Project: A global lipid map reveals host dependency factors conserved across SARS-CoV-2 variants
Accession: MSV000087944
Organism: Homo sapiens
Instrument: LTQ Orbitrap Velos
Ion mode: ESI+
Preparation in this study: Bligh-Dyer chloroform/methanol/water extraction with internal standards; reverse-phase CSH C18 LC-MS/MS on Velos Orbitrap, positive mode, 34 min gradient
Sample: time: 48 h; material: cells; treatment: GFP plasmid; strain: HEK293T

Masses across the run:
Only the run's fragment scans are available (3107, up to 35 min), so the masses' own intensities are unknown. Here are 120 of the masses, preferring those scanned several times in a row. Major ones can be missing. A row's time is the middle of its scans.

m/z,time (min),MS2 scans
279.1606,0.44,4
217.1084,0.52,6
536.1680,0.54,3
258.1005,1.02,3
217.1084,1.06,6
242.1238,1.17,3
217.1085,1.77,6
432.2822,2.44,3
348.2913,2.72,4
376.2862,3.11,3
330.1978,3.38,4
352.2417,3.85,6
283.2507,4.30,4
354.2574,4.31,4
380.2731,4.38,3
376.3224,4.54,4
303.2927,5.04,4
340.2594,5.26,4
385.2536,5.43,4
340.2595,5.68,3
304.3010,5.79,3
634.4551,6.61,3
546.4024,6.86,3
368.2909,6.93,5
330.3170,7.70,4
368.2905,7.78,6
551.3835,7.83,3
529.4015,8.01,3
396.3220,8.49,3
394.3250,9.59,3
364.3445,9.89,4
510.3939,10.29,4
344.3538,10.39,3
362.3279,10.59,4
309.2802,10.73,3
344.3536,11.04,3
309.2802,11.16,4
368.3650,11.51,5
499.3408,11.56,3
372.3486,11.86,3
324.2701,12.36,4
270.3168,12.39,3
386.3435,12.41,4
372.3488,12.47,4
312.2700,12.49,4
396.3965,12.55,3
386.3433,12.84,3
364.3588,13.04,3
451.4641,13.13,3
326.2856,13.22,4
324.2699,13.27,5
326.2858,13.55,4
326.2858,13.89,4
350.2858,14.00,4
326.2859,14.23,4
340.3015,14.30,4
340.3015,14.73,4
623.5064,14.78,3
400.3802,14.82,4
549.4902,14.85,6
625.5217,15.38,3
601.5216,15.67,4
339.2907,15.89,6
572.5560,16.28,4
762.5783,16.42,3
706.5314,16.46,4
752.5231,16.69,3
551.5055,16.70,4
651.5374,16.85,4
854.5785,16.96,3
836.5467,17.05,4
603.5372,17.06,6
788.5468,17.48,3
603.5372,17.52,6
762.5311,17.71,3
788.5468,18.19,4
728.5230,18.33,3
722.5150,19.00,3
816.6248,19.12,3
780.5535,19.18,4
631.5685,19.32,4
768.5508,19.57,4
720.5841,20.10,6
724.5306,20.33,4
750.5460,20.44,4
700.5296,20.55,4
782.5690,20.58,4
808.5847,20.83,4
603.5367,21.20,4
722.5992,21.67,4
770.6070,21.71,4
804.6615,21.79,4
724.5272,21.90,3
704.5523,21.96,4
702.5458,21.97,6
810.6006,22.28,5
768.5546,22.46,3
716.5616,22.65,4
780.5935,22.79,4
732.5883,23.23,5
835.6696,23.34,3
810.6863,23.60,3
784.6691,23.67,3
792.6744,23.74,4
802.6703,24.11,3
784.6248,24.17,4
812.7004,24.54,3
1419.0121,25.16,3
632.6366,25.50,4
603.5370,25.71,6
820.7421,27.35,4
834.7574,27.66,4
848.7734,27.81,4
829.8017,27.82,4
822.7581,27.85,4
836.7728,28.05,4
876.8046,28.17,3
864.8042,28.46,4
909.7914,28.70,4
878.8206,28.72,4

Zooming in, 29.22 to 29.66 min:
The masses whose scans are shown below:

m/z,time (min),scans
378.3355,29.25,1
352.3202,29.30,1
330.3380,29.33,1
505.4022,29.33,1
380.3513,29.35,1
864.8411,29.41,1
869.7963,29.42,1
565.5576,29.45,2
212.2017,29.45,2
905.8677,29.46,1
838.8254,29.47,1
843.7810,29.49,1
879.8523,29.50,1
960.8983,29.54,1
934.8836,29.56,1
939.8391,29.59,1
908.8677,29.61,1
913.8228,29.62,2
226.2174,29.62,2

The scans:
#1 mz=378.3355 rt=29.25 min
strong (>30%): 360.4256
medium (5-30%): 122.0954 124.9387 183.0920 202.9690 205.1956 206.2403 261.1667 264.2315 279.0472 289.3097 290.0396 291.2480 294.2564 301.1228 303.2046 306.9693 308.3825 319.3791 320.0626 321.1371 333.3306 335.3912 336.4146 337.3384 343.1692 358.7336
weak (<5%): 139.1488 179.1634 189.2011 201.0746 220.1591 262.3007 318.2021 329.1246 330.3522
Composition C22H45NNaO2+; not identified further. This ion alone may not settle the call. Some main peaks are unassigned, so the spectrum may be mixed.

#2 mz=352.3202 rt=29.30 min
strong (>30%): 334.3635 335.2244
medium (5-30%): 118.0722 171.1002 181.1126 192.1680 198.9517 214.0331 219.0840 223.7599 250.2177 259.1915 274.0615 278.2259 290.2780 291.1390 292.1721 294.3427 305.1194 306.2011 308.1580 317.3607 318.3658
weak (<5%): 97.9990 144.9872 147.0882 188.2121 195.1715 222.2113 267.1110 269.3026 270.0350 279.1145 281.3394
Best ion formula, uncertain: C20H43NNaO2+. This ion alone may not settle the call. Some main peaks are unassigned, so the spectrum may be mixed.

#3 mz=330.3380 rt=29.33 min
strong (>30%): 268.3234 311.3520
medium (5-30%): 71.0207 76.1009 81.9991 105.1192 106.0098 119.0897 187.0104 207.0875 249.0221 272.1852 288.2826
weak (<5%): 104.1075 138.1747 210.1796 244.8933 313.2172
Best ion formula, uncertain: C20H44NO2+.

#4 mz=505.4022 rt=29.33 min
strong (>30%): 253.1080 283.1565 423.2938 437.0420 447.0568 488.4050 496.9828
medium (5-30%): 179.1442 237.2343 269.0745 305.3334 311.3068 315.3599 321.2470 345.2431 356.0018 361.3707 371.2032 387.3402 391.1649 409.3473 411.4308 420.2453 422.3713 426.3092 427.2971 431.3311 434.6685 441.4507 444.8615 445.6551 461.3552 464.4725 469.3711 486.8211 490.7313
Best ion formula, uncertain: C30H53N2O4+. A better scan would help confirm this. Some main peaks are unassigned, so the spectrum may be mixed.

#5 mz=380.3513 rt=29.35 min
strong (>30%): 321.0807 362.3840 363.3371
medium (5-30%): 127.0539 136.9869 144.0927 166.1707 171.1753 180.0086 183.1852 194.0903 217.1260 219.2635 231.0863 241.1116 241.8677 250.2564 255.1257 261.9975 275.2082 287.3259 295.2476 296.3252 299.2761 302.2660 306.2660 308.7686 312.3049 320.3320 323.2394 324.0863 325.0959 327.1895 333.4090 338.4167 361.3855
Best ion formula, uncertain: C22H47NNaO2+. This ion alone may not settle the call. Some main peaks are unassigned, so the spectrum may be mixed.

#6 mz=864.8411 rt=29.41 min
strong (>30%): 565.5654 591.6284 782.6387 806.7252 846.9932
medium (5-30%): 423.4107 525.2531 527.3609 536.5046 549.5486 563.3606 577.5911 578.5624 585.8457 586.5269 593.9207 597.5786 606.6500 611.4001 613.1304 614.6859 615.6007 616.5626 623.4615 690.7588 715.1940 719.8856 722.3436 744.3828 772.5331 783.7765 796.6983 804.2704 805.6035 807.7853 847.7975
Best ion formula, uncertain: C55H110NO5+.

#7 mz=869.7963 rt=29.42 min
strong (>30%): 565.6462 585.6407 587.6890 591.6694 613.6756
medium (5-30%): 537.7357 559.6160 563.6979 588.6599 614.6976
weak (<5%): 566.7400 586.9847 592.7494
Best ion formula, uncertain: C55H106NaO5+. This ion alone may not settle the call.

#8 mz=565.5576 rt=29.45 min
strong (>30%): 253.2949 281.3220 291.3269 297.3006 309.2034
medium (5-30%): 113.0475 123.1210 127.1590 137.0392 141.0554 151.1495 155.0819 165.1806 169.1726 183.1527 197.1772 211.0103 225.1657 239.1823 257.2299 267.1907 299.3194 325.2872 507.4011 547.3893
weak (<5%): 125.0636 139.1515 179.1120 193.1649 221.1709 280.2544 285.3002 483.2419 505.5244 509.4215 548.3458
Small ions: 155.0819 C7H11N2O2+, 141.0554 C7H9O3+.

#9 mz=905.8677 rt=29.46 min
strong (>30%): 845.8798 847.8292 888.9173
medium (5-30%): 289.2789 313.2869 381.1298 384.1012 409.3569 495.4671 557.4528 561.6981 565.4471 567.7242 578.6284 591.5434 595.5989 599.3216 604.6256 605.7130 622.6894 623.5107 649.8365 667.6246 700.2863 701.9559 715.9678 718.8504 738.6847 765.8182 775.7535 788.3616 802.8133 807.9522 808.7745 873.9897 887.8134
Best ion formula, uncertain: C57H113N2O5+. This ion alone may not settle the call.

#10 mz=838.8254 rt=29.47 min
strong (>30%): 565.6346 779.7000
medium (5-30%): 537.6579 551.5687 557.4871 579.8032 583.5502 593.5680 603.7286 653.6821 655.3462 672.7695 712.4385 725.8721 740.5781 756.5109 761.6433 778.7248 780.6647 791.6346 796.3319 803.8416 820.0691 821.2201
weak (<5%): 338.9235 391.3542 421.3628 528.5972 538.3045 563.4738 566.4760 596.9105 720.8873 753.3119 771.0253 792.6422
Best ion formula, uncertain: C53H108NO5+. A better scan would help confirm this.

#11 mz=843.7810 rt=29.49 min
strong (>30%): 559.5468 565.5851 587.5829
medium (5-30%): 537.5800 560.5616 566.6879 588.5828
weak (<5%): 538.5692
Best ion formula, uncertain: C53H104NaO5+. This ion alone may not settle the call.

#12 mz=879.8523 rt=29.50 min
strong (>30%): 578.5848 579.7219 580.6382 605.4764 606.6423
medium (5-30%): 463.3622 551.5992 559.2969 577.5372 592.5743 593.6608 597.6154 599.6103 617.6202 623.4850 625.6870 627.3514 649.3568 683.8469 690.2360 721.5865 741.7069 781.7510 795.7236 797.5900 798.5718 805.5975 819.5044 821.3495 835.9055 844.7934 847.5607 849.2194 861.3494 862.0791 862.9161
Best ion formula, uncertain: C55H111N2O5+. This ion alone may not settle the call.

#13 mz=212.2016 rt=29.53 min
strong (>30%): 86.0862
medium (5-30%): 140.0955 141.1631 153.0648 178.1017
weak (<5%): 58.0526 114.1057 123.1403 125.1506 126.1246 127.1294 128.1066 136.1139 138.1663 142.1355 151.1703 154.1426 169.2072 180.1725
Best ion formula, uncertain: C13H26NO+. Some main peaks are unassigned, so the spectrum may be mixed.

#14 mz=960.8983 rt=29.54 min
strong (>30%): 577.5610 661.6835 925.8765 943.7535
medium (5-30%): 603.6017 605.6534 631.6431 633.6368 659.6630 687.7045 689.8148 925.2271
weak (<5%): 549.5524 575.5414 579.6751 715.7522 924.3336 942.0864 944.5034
Best ion formula, uncertain: C61H118NO6+.

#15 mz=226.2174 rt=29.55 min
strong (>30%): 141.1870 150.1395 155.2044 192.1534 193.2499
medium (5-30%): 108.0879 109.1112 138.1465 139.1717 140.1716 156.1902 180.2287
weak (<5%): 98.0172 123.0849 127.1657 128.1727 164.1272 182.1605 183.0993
Best ion formula, uncertain: C14H28NO+. A better scan would help confirm this. Some main peaks are unassigned, so the spectrum may be mixed.

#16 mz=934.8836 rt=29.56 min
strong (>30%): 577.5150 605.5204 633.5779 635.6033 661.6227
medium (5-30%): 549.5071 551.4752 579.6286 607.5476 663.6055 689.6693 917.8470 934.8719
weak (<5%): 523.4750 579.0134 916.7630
Composition C59H116NO6+; not identified further. A better scan would help confirm this.

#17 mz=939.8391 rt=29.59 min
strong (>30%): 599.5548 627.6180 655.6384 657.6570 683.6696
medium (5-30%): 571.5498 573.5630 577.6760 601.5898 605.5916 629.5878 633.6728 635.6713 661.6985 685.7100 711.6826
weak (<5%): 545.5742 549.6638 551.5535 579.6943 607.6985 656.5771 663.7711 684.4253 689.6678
Best ion formula, uncertain: C61H111O6+. A better scan would help confirm this.

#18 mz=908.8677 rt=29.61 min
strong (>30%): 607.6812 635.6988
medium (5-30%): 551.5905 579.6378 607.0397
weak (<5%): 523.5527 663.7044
Composition C57H114NO6+; not identified further. A better scan would help confirm this.

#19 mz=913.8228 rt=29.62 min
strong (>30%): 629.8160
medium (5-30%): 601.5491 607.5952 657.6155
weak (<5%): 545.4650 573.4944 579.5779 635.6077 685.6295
Composition C57H110NaO6+; not identified further. A better scan would help confirm this.

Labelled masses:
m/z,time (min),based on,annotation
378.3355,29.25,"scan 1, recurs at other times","probably C22H45NNaO2+ (the spectrum may be mixed) (perhaps background, or a peak's tail)"
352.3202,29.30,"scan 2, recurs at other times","tentatively C20H43NNaO2+ (the spectrum may be mixed) (perhaps background, or a peak's tail)"
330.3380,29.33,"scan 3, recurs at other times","tentatively C20H44NO2+ (perhaps background, or a peak's tail)"
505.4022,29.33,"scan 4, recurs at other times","tentatively C30H53N2O4+ (the spectrum may be mixed) (perhaps background, or a peak's tail)"
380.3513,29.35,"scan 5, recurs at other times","tentatively C22H47NNaO2+ (the spectrum may be mixed) (perhaps background, or a peak's tail)"
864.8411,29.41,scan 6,tentatively C55H110NO5+
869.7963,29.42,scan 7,tentatively C55H106NaO5+
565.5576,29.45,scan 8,no label
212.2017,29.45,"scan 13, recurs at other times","tentatively C13H26NO+ (the spectrum may be mixed) (perhaps background, or a peak's tail)"
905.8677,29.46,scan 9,tentatively C57H113N2O5+
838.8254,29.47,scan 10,tentatively C53H108NO5+
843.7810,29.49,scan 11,tentatively C53H104NaO5+
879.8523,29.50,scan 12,tentatively C55H111N2O5+
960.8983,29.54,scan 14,tentatively C61H118NO6+
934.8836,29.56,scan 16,probably C59H116NO6+
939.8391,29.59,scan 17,tentatively C61H111O6+
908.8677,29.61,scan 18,probably C57H114NO6+
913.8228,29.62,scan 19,probably C57H110NaO6+
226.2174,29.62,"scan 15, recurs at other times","tentatively C14H28NO+ (the spectrum may be mixed) (perhaps background, or a peak's tail)"